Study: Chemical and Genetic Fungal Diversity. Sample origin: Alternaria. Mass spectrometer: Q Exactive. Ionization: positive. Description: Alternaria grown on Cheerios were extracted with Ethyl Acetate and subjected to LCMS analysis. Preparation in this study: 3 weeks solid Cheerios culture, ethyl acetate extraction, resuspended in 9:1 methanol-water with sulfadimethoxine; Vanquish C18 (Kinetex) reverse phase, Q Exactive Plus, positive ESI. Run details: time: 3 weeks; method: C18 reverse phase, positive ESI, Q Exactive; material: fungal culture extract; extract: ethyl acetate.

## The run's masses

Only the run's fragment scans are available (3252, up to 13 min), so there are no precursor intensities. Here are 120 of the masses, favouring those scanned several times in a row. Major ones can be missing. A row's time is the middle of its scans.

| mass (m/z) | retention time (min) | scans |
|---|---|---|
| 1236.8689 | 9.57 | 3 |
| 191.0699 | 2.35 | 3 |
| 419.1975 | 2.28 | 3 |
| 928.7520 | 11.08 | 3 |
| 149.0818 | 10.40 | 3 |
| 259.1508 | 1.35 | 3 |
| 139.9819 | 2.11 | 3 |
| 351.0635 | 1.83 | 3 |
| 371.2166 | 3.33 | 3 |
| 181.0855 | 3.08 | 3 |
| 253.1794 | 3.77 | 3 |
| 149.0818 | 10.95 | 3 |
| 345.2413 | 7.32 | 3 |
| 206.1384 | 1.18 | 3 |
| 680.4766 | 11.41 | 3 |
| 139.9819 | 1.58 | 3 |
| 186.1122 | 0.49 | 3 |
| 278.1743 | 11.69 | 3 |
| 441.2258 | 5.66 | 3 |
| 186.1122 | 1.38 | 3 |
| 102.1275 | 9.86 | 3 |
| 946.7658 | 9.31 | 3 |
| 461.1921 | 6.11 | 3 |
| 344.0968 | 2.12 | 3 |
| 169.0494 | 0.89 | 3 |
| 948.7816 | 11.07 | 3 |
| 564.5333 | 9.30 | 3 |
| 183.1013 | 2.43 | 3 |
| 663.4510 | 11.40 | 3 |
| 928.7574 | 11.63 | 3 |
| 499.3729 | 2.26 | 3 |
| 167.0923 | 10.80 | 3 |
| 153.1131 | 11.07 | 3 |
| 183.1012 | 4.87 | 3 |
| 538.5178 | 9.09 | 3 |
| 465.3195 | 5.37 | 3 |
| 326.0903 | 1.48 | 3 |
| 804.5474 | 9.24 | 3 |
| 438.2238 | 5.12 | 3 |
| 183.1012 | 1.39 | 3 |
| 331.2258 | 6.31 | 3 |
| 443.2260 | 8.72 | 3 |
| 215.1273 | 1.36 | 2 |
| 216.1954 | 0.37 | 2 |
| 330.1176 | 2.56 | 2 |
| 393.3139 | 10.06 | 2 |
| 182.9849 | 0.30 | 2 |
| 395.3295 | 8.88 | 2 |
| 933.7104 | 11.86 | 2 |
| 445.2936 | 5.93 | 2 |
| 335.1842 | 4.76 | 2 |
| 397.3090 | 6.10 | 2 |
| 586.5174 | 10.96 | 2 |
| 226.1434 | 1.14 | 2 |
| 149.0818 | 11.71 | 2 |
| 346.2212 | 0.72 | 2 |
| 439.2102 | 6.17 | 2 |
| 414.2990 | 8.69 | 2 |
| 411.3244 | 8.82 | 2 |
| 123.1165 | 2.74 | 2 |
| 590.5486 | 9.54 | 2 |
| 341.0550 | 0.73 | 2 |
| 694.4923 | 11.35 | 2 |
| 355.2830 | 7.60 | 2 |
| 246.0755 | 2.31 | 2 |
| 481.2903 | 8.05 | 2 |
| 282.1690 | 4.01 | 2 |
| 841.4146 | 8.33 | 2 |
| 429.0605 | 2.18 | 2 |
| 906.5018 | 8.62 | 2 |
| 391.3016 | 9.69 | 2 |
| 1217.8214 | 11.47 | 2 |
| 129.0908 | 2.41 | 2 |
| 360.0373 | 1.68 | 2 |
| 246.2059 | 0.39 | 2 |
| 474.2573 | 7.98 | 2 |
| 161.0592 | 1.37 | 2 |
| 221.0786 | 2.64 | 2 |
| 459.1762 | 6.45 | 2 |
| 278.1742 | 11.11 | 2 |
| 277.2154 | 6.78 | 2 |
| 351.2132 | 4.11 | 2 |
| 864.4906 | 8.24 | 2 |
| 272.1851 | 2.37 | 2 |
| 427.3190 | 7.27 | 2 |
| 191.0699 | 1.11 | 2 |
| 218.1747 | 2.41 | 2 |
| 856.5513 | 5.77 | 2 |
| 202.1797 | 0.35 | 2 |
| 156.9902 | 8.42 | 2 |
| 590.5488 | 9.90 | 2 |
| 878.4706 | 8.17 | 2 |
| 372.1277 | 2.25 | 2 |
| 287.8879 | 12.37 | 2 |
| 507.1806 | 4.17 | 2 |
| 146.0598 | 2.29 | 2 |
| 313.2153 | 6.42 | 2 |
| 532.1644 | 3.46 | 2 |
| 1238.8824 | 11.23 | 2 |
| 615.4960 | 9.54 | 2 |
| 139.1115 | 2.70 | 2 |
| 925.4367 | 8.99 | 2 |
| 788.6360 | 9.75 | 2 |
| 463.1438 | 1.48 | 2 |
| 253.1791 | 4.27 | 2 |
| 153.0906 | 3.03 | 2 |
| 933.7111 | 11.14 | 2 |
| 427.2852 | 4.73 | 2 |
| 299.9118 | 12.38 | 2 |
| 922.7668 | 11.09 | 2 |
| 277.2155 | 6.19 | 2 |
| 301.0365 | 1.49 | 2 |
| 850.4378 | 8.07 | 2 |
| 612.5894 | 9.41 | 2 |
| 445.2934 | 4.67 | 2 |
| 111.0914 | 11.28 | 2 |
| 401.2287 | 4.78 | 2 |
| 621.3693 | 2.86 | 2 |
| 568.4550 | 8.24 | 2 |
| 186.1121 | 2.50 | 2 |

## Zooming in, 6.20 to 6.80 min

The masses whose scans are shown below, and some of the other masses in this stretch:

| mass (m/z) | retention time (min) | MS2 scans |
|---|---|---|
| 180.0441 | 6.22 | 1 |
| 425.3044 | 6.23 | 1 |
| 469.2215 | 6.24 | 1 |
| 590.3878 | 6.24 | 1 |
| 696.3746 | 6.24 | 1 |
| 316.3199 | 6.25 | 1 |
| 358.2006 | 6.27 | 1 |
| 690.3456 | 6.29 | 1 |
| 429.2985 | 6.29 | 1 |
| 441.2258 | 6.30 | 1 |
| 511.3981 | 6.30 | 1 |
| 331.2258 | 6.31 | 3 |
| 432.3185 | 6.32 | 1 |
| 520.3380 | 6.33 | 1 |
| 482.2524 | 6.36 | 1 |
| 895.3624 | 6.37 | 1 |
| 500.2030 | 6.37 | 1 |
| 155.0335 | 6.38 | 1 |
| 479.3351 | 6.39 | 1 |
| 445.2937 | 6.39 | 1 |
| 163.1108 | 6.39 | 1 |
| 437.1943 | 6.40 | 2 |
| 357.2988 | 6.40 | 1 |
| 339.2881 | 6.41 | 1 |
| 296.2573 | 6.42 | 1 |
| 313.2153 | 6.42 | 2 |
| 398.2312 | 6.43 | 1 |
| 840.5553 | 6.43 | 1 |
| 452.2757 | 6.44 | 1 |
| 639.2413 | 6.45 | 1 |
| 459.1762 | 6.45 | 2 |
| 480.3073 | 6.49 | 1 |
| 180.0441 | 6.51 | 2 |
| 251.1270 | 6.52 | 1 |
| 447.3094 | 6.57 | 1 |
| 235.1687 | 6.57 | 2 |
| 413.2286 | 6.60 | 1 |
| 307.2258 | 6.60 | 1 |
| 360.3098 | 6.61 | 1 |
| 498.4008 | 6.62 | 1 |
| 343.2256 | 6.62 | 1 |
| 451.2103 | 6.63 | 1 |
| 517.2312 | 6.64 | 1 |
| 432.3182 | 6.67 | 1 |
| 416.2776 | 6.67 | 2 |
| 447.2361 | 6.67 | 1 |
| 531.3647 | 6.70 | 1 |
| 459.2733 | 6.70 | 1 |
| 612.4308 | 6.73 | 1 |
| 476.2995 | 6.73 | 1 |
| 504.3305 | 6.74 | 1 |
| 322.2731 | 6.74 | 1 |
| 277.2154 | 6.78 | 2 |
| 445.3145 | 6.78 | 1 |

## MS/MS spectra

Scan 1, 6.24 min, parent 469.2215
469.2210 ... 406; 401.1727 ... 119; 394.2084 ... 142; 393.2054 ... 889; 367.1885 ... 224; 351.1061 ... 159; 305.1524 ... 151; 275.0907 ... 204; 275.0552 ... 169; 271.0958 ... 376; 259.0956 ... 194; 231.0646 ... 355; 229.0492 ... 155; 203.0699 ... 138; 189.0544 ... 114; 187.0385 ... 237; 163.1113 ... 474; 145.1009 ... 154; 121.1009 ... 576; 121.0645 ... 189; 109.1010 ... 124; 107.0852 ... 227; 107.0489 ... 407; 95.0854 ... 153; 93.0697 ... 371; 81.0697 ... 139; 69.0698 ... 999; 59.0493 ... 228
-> Composition C27H33O7+; not identified further.
Fragment ions: m/z 59.0493 C3H7O+; m/z 69.0698 C5H9+; m/z 81.0697 C6H9+; m/z 93.0697 C7H9+; m/z 95.0854 C7H11+; m/z 107.0489 C7H7O+; m/z 107.0852 C8H11+; m/z 109.1010 C8H13+; m/z 121.0645 C8H9O+; m/z 145.1009 C11H13+; m/z 163.1113 C11H15O+; m/z 187.0385 C11H7O3+; m/z 189.0544 C11H9O3+; m/z 203.0699 C12H11O3+; m/z 229.0492 C13H9O4+; m/z 231.0646 C13H11O4+; m/z 259.0956 C15H15O4+; m/z 271.0958 C16H15O4+; m/z 275.0552 C14H11O6+; m/z 275.0907 C15H15O5+; m/z 305.1524 C21H21O2+; m/z 367.1885 C23H27O4+; m/z 393.2054 C25H29O4+ (loss of C2H4O3); m/z 401.1727 C26H25O4+; m/z 469.2210 C27H33O7+ precursor

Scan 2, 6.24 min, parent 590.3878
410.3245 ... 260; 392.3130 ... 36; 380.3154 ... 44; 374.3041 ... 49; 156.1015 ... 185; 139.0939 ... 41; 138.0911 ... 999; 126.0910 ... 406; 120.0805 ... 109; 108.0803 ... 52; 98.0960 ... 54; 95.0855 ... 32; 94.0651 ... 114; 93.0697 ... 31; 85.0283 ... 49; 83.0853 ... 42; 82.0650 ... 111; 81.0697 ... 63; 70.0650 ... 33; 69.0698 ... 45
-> Mass differences fit C6H12O6 to 410.3245. Tentative formulas, best first: C30H56NO10+, score 0.81. Assuming C30H56NO10+: fragment formulas: 410.3245 C24H44NO4+, 380.3154 C23H42NO3+, 156.1015 C8H14NO2+, 85.0283 C4H5O2+, 83.0853 C6H11+, 81.0697 C6H9+, 69.0698 C5H9+.

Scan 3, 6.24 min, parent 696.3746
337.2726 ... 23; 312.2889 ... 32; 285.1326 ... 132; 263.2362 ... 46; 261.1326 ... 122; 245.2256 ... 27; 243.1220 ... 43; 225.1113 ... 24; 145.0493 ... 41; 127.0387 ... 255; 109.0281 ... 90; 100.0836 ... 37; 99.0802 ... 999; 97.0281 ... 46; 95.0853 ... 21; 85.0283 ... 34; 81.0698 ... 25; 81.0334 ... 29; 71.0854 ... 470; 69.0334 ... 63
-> Ion C32H58NO15+, likely [M+NH4]+ of C32H54O15; structure open.
Fragment ions: m/z 69.0334 C4H5O+; m/z 71.0854 C5H11+; m/z 97.0281 C5H5O2+; m/z 99.0802 C6H11O+; m/z 109.0281 C6H5O2+; m/z 127.0387 C6H7O3+; m/z 145.0493 C6H9O4+; m/z 243.1220 C12H19O5+; m/z 261.1326 C12H21O6+; m/z 263.2362 C18H31O+; m/z 285.1326 C14H21O6+

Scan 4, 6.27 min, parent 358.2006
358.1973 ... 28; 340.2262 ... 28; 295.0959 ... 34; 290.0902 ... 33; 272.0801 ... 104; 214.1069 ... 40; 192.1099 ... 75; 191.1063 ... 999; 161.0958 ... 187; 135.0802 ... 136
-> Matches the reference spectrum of Bisphenol A diglycidyl ether. Formula C21H24O4, ion [M+NH4]+, structure C1OC1COc1ccc(C(C)(C)c2ccc(OCC3CO3)cc2)cc1.
Fragment ions: m/z 135.0802 C9H11O+; m/z 161.0958 C11H13O+; m/z 191.1063 C12H15O2+ from *C(C)(C)c1ccc(OCC2CO2)cc1; m/z 358.1973 C21H28NO4+ precursor

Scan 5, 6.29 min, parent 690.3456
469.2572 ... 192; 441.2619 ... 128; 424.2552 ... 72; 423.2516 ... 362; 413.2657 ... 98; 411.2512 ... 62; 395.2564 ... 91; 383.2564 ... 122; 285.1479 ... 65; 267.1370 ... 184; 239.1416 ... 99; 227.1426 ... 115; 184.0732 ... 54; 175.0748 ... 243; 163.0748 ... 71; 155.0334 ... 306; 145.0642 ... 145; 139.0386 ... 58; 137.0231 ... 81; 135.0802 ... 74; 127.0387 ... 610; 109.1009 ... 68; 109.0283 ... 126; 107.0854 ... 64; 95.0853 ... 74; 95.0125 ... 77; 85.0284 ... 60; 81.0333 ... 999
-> Tentative formulas, best first: C36H52NO12+, score 0.57. The first would be C36H48O12 as [M+NH4]+. Assuming C36H52NO12+: fragment formulas: 469.2572 C28H37O6+, 441.2619 C27H37O5+, 423.2516 C27H35O4+, 411.2512 C26H35O4+, 395.2564 C26H35O3+, 383.2564 C25H35O3+, 285.1479 C18H21O3+, 267.1370 C18H19O2+, 239.1416 C17H19O+, 227.1426 C16H19O+, 175.0748 C11H11O2+, 163.0748 C10H11O2+, 155.0334 C7H7O4+, 145.0642 C10H9O+, 139.0386 C7H7O3+, 137.0231 C7H5O3+, 135.0802 C9H11O+, 127.0387 C6H7O3+, 109.1009 C8H13+, 109.0283 C6H5O2+, 107.0854 C8H11+, 95.0853 C7H11+, 95.0125 C5H3O2+, 85.0284 C4H5O2+, 81.0333 C5H5O+.

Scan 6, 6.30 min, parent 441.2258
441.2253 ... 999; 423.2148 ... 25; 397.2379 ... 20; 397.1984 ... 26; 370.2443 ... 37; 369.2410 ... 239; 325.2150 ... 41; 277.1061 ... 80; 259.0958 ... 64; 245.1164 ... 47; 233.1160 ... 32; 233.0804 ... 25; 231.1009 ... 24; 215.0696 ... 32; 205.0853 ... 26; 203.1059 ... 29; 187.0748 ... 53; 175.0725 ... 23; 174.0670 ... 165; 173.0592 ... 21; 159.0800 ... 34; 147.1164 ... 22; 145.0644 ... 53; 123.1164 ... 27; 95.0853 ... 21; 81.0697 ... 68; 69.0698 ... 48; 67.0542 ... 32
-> Tentative composition C26H33O6+.
Fragment ions: m/z 67.0542 C5H7+; m/z 69.0698 C5H9+; m/z 81.0697 C6H9+; m/z 95.0853 C7H11+; m/z 123.1164 C9H15+; m/z 145.0644 C10H9O+; m/z 147.1164 C11H15+; m/z 159.0800 C11H11O+; m/z 173.0592 C11H9O2+; m/z 174.0670 C11H10O2+•; m/z 187.0748 C12H11O2+; m/z 203.1059 C13H15O2+; m/z 205.0853 C12H13O3+; m/z 215.0696 C13H11O3+; m/z 231.1009 C14H15O3+; m/z 233.0804 C13H13O4+; m/z 233.1160 C14H17O3+; m/z 245.1164 C15H17O3+; m/z 259.0958 C15H15O4+; m/z 277.1061 C15H17O5+; m/z 325.2150 C22H29O2+; m/z 369.2410 C24H33O3+ (loss of C2O3); m/z 397.1984 C24H29O5+ (loss of C2H4O); m/z 397.2379 C25H33O4+ (loss of CO2); m/z 423.2148 C26H31O5+ (loss of H2O); m/z 441.2253 C26H33O6+ precursor

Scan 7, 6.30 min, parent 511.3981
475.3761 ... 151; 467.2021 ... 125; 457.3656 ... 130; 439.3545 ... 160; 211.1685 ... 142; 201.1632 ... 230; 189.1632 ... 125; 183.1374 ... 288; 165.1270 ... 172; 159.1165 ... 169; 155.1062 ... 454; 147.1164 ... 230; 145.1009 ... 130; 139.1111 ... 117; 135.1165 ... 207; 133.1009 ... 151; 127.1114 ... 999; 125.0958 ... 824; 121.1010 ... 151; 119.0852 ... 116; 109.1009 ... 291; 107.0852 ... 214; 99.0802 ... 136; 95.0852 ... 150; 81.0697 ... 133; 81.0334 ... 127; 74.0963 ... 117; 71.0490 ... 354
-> Ion C30H55O6+, likely [M+H]+ of C30H54O6; structure open.
Fragment ions: m/z 71.0490 C4H7O+; m/z 81.0334 C5H5O+; m/z 81.0697 C6H9+; m/z 95.0852 C7H11+; m/z 99.0802 C6H11O+; m/z 107.0852 C8H11+; m/z 109.1009 C8H13+; m/z 119.0852 C9H11+; m/z 125.0958 C8H13O+; m/z 127.1114 C8H15O+; m/z 133.1009 C10H13+; m/z 135.1165 C10H15+; m/z 139.1111 C9H15O+; m/z 145.1009 C11H13+; m/z 147.1164 C11H15+; m/z 155.1062 C9H15O2+; m/z 159.1165 C12H15+; m/z 165.1270 C11H17O+; m/z 183.1374 C11H19O2+; m/z 189.1632 C14H21+; m/z 201.1632 C15H21+; m/z 211.1685 C13H23O2+; m/z 439.3545 C30H47O2+; m/z 457.3656 C30H49O3+ (loss of 3 H2O); m/z 475.3761 C30H51O4+ (loss of 2 H2O)

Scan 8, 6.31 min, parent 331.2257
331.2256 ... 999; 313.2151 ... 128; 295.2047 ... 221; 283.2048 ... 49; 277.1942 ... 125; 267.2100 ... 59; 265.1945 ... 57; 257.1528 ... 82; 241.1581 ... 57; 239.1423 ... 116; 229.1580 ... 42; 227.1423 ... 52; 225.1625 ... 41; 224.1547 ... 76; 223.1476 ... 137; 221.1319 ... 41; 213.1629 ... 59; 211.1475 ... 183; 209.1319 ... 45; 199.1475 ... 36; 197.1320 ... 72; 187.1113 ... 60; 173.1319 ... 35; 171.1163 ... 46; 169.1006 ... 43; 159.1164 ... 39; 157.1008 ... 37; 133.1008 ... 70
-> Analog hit: 1beta-Hydroxycholic acid | CC(CCC(=O)O)C1CCC2C3C(O)CC4CC(O)CC(O)C4(C)C3CC(O)C12C | [M+H-2H2O]+ | delta -58.0419 | -C3H6O. That gives C21H31O3+. The scaffold is a hypothesis.
Fragment ions: m/z 133.1008 C10H13+; m/z 157.1008 C12H13+; m/z 159.1164 C12H15+; m/z 169.1006 C13H13+; m/z 171.1163 C13H15+; m/z 173.1319 C13H17+; m/z 187.1113 C13H15O+; m/z 197.1320 C15H17+; m/z 199.1475 C15H19+; m/z 211.1475 C16H19+; m/z 213.1629 C16H21+; m/z 225.1625 C17H21+; m/z 227.1423 C16H19O+; m/z 229.1580 C16H21O+; m/z 241.1581 C17H21O+ (loss of C4H10O2); m/z 277.1942 C21H25+ (loss of 3 H2O); m/z 295.2047 C21H27O+ (loss of 2 H2O); m/z 313.2151 C21H29O2+ (loss of H2O); m/z 331.2256 C21H31O3+ precursor

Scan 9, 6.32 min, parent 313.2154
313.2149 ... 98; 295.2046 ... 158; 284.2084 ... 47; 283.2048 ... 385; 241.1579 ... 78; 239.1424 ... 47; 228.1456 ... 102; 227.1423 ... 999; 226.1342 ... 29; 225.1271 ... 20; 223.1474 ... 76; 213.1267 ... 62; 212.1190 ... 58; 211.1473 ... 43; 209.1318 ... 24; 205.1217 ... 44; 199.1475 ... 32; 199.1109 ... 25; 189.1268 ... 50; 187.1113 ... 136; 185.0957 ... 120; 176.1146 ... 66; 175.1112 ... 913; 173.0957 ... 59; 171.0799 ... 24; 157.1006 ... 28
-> Composition C21H29O2+; not identified further.
Fragment ions: m/z 173.0957 C12H13O+; m/z 175.1112 C12H15O+; m/z 185.0957 C13H13O+; m/z 187.1113 C13H15O+; m/z 189.1268 C13H17O+; m/z 205.1217 C13H17O2+; m/z 211.1473 C16H19+; m/z 213.1267 C15H17O+; m/z 223.1474 C17H19+ (loss of C4H10O2); m/z 227.1423 C16H19O+ (loss of C5H10O); m/z 239.1424 C17H19O+ (loss of C4H10O); m/z 241.1579 C17H21O+ (loss of C4H8O); m/z 283.2048 C20H27O+ (loss of CH2O); m/z 295.2046 C21H27O+ (loss of H2O); m/z 313.2149 C21H29O2+ precursor

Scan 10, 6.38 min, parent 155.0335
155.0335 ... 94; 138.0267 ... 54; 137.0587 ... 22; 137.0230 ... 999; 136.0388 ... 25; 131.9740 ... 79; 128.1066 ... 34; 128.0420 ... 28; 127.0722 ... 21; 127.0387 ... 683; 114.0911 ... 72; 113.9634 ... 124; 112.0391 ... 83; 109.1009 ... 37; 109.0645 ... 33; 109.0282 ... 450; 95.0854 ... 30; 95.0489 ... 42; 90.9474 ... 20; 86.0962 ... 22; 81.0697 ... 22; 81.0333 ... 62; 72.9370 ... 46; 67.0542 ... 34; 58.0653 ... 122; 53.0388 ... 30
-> Ion C7H7O4+, likely [M+H]+ of C7H6O4; structure open.
Fragment ions: m/z 81.0333 C5H5O+ (loss of C2H2O3); m/z 109.0282 C6H5O2+ (loss of CH2O2); m/z 127.0387 C6H7O3+ (loss of CO); m/z 137.0230 C7H5O3+ (loss of H2O); m/z 155.0335 C7H7O4+ precursor

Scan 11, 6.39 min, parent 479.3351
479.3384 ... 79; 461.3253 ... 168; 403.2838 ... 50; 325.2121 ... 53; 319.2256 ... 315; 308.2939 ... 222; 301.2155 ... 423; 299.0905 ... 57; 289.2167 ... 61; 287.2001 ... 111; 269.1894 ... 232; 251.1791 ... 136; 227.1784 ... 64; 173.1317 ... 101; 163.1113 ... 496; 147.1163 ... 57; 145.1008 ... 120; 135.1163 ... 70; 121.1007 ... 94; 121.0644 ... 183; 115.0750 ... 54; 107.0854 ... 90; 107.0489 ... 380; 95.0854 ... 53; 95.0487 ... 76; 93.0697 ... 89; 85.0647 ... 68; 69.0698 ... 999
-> Tentative composition C28H47O6+.
Fragment ions: m/z 69.0698 C5H9+; m/z 85.0647 C5H9O+; m/z 93.0697 C7H9+; m/z 95.0487 C6H7O+; m/z 95.0854 C7H11+; m/z 107.0489 C7H7O+; m/z 107.0854 C8H11+; m/z 115.0750 C6H11O2+; m/z 121.0644 C8H9O+; m/z 135.1163 C10H15+; m/z 145.1008 C11H13+; m/z 147.1163 C11H15+; m/z 163.1113 C11H15O+; m/z 173.1317 C13H17+; m/z 227.1784 C17H23+; m/z 251.1791 C19H23+; m/z 287.2001 C19H27O2+; m/z 301.2155 C20H29O2+; m/z 319.2256 C20H31O3+; m/z 403.2838 C25H39O4+ (loss of C3H8O2); m/z 461.3253 C28H45O5+ (loss of H2O); m/z 479.3384 C28H47O6+ precursor

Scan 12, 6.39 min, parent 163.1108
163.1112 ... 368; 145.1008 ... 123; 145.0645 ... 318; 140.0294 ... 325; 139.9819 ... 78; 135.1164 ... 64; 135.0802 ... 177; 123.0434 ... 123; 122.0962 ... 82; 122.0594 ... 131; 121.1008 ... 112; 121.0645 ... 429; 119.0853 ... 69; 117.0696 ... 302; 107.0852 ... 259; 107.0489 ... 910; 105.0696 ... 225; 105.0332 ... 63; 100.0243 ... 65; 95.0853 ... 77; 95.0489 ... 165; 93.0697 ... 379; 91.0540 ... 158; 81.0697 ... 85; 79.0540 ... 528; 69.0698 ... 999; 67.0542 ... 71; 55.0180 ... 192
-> Composition C11H15O+; not identified further.
Fragment ions: m/z 55.0180 C3H3O+; m/z 67.0542 C5H7+ (loss of C6H8O); m/z 69.0698 C5H9+ (loss of C6H6O); m/z 79.0540 C6H7+ (loss of C5H8O); m/z 81.0697 C6H9+ (loss of C5H6O); m/z 91.0540 C7H7+ (loss of C4H8O); m/z 93.0697 C7H9+ (loss of C4H6O); m/z 95.0489 C6H7O+ (loss of C5H8); m/z 95.0853 C7H11+ (loss of C4H4O); m/z 105.0332 C7H5O+ (loss of C4H10); m/z 105.0696 C8H9+ (loss of C3H6O); m/z 107.0489 C7H7O+ (loss of C4H8); m/z 107.0852 C8H11+ (loss of C3H4O); m/z 117.0696 C9H9+ (loss of C2H6O); m/z 119.0853 C9H11+ (loss of C2H4O); m/z 121.0645 C8H9O+ (loss of C3H6); m/z 135.0802 C9H11O+ (loss of C2H4); m/z 135.1164 C10H15+ (loss of CO); m/z 145.1008 C11H13+ (loss of H2O); m/z 163.1112 C11H15O+ precursor

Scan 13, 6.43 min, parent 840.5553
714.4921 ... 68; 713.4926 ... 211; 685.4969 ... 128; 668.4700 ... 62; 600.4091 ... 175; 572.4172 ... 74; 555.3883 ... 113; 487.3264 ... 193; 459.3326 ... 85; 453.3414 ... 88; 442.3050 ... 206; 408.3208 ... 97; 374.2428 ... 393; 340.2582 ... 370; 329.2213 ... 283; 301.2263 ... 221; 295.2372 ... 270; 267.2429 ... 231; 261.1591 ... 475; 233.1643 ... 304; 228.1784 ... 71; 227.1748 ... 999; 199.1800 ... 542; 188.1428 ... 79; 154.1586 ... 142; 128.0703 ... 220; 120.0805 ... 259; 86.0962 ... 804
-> Fragments with one fitting formula: 154.1586 C10H20N+, 128.0703 C6H10NO2+, 120.0805 C8H10N+, 86.0962 C5H12N+. Often a marker: 120.0805 (phenylalanine immonium); isomers are possible.

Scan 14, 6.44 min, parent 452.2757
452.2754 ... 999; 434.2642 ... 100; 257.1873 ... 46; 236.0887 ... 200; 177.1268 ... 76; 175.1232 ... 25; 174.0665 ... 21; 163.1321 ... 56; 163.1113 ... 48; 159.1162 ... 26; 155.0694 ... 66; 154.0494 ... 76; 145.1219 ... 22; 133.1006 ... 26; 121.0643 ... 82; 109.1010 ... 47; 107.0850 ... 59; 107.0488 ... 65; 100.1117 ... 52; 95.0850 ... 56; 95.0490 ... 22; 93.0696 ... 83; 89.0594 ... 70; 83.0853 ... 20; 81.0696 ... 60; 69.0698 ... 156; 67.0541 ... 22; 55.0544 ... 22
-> Ion C26H39NNaO4+, likely [M+Na]+ of C26H39NO4; structure open.
Fragment ions: m/z 55.0544 C4H7+; m/z 67.0541 C5H7+; m/z 69.0698 C5H9+; m/z 81.0696 C6H9+; m/z 83.0853 C6H11+; m/z 93.0696 C7H9+; m/z 95.0490 C6H7O+; m/z 95.0850 C7H11+; m/z 100.1117 C6H14N+; m/z 107.0488 C7H7O+; m/z 107.0850 C8H11+; m/z 109.1010 C8H13+; m/z 121.0643 C8H9O+; m/z 133.1006 C10H13+; m/z 145.1219 C8H17O2+; m/z 154.0494 C7H8NO3+; m/z 155.0694 C8H11O3+; m/z 159.1162 C12H15+; m/z 163.1113 C11H15O+; m/z 163.1321 C8H19O3+; m/z 174.0665 C11H10O2+•; m/z 177.1268 C12H17O+; m/z 236.0887 C10H15NNaO4+; m/z 257.1873 C16H26NaO+; m/z 434.2642 C26H37NNaO3+ (loss of H2O); m/z 452.2754 C26H39NNaO4+ precursor

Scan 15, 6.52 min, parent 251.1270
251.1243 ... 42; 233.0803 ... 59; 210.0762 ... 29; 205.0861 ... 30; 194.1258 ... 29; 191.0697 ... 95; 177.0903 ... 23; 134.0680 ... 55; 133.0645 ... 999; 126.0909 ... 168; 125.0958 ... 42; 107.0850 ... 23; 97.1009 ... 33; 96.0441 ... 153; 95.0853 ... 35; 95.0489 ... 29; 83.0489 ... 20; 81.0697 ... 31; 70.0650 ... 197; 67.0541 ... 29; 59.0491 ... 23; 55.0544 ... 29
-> Fragments with one fitting formula: 126.0909 C7H12NO+, 70.0650 C4H8N+. Often a marker: 70.0650 (proline immonium); isomers are possible.

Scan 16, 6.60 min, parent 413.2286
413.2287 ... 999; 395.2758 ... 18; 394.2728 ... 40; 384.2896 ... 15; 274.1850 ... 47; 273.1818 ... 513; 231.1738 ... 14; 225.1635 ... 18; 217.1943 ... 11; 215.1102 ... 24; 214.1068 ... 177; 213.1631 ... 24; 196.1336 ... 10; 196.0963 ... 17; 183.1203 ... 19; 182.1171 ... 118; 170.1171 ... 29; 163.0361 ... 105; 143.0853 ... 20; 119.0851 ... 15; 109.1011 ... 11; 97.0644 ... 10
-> Ion C23H34NaO5+, likely [M+Na]+ of C23H34O5; structure open.
Fragment ions: m/z 163.0361 C7H8NaO3+; m/z 213.1631 C16H21+; m/z 273.1818 C16H26NaO2+; m/z 413.2287 C23H34NaO5+ precursor
Candidates for C23H34O5 [M+Na]+, with the chance of each: 42% Tricycloalternarene D, CC(=O)COC(C)CCCC(C)C1=CCC2(C)OC3=C(CC12)C(=O)C(O)CC3; 10% CC(=O)OCC(C)CCCC(C)C1=CCC2(C)OC3=C(CC12)C(=O)C(O)CC3; 48% not listed

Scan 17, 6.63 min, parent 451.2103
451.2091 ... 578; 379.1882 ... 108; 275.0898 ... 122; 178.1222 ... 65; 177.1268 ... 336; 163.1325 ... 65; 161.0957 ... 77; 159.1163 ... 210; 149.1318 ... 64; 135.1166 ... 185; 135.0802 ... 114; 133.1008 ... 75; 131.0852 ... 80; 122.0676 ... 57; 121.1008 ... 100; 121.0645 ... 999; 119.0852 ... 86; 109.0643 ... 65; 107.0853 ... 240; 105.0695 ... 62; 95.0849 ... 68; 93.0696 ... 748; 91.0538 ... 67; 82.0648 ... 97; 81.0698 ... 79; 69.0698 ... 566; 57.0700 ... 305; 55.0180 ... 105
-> Composition C27H31O6+; not identified further.
Fragment ions: m/z 55.0180 C3H3O+; m/z 57.0700 C4H9+; m/z 69.0698 C5H9+; m/z 81.0698 C6H9+; m/z 91.0538 C7H7+; m/z 93.0696 C7H9+; m/z 95.0849 C7H11+; m/z 105.0695 C8H9+; m/z 107.0853 C8H11+; m/z 109.0643 C7H9O+; m/z 119.0852 C9H11+; m/z 121.0645 C8H9O+; m/z 131.0852 C10H11+; m/z 133.1008 C10H13+; m/z 135.0802 C9H11O+; m/z 135.1166 C10H15+; m/z 149.1318 C11H17+; m/z 159.1163 C12H15+; m/z 161.0957 C11H13O+; m/z 163.1325 C8H19O3+; m/z 177.1268 C12H17O+; m/z 275.0898 C15H15O5+; m/z 379.1882 C24H27O4+ (loss of C3H4O2); m/z 451.2091 C27H31O6+ precursor

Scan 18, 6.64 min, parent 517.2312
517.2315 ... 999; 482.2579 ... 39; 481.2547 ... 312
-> Ion C27H39ClNaO6+, likely [M+Na]+ of C27H39ClO6; structure open.
Fragment ions: m/z 481.2547 C27H38NaO6+ (loss of HCl); m/z 517.2315 C27H39ClNaO6+ precursor

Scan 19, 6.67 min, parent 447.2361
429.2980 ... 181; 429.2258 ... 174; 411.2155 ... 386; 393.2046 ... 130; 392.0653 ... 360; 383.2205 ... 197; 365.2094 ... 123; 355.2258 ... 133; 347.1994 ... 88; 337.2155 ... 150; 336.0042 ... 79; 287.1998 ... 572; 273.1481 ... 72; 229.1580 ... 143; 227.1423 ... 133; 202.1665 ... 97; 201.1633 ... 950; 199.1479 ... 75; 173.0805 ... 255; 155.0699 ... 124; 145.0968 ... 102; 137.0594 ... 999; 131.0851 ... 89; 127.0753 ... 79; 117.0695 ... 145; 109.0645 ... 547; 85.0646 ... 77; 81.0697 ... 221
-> Composition C25H35O7+; not identified further.
Fragment ions: m/z 81.0697 C6H9+; m/z 85.0646 C5H9O+; m/z 109.0645 C7H9O+; m/z 117.0695 C9H9+; m/z 127.0753 C7H11O2+; m/z 131.0851 C10H11+; m/z 137.0594 C8H9O2+; m/z 155.0699 C8H11O3+; m/z 173.0805 C8H13O4+; m/z 199.1479 C15H19+; m/z 201.1633 C15H21+; m/z 227.1423 C16H19O+; m/z 229.1580 C16H21O+; m/z 273.1481 C17H21O3+; m/z 287.1998 C19H27O2+; m/z 337.2155 C23H29O2+; m/z 347.1994 C24H27O2+; m/z 355.2258 C23H31O3+ (loss of C2H4O4); m/z 365.2094 C24H29O3+; m/z 383.2205 C24H31O4+ (loss of CH2O2 + H2O); m/z 393.2046 C25H29O4+ (loss of 3 H2O); m/z 411.2155 C25H31O5+ (loss of 2 H2O); m/z 429.2258 C25H33O6+ (loss of H2O)

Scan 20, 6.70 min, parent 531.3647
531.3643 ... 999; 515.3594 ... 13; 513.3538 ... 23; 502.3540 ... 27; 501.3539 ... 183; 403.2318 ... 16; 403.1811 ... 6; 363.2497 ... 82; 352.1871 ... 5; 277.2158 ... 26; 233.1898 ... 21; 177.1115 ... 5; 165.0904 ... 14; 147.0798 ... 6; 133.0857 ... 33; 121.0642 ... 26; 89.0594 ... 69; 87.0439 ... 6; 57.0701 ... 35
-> Ion C30H52NaO6+, likely [M+Na]+ of C30H52O6; structure open.
Fragment ions: m/z 57.0701 C4H9+; m/z 121.0642 C8H9O+; m/z 165.0904 C10H13O2+; m/z 233.1898 C16H25O+; m/z 277.2158 C18H29O2+; m/z 363.2497 C20H36NaO4+; m/z 501.3539 C29H50NaO5+ (loss of CH2O); m/z 513.3538 C30H50NaO5+ (loss of H2O); m/z 531.3643 C30H52NaO6+ precursor

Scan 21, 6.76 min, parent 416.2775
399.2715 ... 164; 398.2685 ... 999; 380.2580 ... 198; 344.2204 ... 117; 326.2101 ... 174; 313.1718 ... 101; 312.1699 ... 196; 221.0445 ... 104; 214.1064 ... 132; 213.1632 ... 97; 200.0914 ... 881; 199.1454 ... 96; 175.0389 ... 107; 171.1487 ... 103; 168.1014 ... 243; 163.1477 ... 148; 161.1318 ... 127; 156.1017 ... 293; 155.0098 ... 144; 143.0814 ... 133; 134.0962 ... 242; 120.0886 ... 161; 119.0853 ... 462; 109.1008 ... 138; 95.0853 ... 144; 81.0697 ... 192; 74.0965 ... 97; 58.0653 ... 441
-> Ion C25H38NO4+, likely [M+H]+ of C25H37NO4; structure open.
Fragment ions: m/z 58.0653 C3H8N+; m/z 74.0965 C4H12N+; m/z 81.0697 C6H9+; m/z 95.0853 C7H11+; m/z 109.1008 C8H13+; m/z 119.0853 C9H11+; m/z 134.0962 C9H12N+; m/z 156.1017 C8H14NO2+; m/z 161.1318 C12H17+; m/z 163.1477 C12H19+; m/z 168.1014 C9H14NO2+; m/z 175.0389 C10H7O3+; m/z 200.0914 C9H14NO4+; m/z 213.1632 C16H21+; m/z 214.1064 C10H16NO4+; m/z 326.2101 C21H28NO2+ (loss of C4H10O2); m/z 344.2204 C21H30NO3+ (loss of C4H8O); m/z 380.2580 C25H34NO2+ (loss of 2 H2O); m/z 398.2685 C25H36NO3+ (loss of H2O)
Candidates for C25H37NO4 [M+H]+, with the chance of each: 28% CC1CC(C)C2C(C=CC(C3(C)OC3C)C2C(=O)C2=C(O)C(C(C)C)N(C)C2=O)C1; 72% not listed

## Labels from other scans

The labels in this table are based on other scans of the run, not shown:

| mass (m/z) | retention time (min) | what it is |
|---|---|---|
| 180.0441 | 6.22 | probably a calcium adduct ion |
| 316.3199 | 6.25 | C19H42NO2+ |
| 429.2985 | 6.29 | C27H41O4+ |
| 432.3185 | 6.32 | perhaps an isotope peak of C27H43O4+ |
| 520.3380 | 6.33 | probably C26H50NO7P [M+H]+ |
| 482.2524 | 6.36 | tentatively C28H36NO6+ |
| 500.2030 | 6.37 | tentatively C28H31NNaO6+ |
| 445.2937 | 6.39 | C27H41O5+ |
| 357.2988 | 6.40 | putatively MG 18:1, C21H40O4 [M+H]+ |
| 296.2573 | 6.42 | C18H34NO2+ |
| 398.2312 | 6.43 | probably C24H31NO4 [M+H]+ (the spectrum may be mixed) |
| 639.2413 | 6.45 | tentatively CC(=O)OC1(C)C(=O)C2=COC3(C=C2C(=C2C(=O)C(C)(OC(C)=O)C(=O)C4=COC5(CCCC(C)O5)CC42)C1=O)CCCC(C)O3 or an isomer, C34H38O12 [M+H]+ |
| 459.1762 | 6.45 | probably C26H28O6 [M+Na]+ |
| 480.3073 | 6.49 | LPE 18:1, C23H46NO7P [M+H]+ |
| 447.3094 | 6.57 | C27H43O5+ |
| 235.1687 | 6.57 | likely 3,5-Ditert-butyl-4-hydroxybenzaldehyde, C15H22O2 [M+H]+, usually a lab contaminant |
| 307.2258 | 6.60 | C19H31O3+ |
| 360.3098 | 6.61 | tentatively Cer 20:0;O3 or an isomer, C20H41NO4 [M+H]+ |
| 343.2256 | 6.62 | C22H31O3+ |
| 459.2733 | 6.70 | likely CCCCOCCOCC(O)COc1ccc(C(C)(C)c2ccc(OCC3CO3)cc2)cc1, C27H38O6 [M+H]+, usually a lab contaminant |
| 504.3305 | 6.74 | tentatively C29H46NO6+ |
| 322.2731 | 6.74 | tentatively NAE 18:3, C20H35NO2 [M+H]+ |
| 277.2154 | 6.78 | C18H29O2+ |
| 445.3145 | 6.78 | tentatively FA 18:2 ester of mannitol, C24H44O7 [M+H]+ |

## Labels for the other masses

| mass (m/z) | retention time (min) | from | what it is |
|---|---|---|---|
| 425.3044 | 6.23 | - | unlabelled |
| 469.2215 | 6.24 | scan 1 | C27H33O7+ |
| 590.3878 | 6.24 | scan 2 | unlabelled |
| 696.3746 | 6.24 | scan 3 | probably C32H54O15 [M+NH4]+ |
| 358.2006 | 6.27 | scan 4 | putatively Bisphenol A diglycidyl ether, C21H24O4 [M+NH4]+, usually a lab contaminant |
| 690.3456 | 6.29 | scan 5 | unlabelled |
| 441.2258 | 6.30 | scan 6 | tentatively C26H33O6+ |
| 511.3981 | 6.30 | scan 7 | probably C30H54O6 [M+H]+ |
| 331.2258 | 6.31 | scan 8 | C21H31O3+ |
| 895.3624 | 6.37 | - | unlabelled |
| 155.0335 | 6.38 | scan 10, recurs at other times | probably C7H6O4 [M+H]+ (perhaps background, or a peak's tail) |
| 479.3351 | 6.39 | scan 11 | tentatively C28H47O6+ |
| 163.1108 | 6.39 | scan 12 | C11H15O+ |
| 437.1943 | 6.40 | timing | probably [M+H]+ of the molecule that gives 459.1762 (C26H28O6) |
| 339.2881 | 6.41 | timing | probably [M+H-H2O]+ of the molecule that gives 357.2988 (putatively MG 18:1) |
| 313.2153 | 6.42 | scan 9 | C21H29O2+ |
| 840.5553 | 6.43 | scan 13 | unlabelled |
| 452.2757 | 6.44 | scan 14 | probably C26H39NO4 [M+Na]+ |
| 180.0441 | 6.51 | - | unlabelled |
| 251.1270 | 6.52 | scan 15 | unlabelled |
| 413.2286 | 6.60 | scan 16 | probably C23H34O5 [M+Na]+ |
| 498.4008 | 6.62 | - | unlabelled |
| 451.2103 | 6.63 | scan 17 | C27H31O6+ |
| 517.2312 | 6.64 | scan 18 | probably C27H39ClO6 [M+Na]+ |
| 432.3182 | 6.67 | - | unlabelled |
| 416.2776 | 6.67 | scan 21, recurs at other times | probably C25H37NO4 [M+H]+ (perhaps background, or a peak's tail) |
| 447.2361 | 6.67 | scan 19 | C25H35O7+ |
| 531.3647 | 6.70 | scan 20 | probably C30H52O6 [M+Na]+ |
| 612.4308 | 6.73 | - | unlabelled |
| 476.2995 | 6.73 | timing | probably [M+NH4]+ of the molecule that gives 459.2733 (C27H38O6), usually a lab contaminant |

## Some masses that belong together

- At 6.40 min, 2 masses probably come from one molecule, putatively MG 18:1 (C21H40O4): 357.2988 [M+H]+ and 339.2881 [M+H-H2O]+.
- At 6.45 min, 2 masses probably come from one molecule, C26H28O6: 459.1762 [M+Na]+ and 437.1943 [M+H]+.
- At 6.70 min, 2 masses probably come from one molecule, likely CCCCOCCOCC(O)COc1ccc(C(C)(C)c2ccc(OCC3CO3)cc2)cc1 (C27H38O6), usually a lab contaminant: 459.2733 [M+H]+ and 476.2995 [M+NH4]+.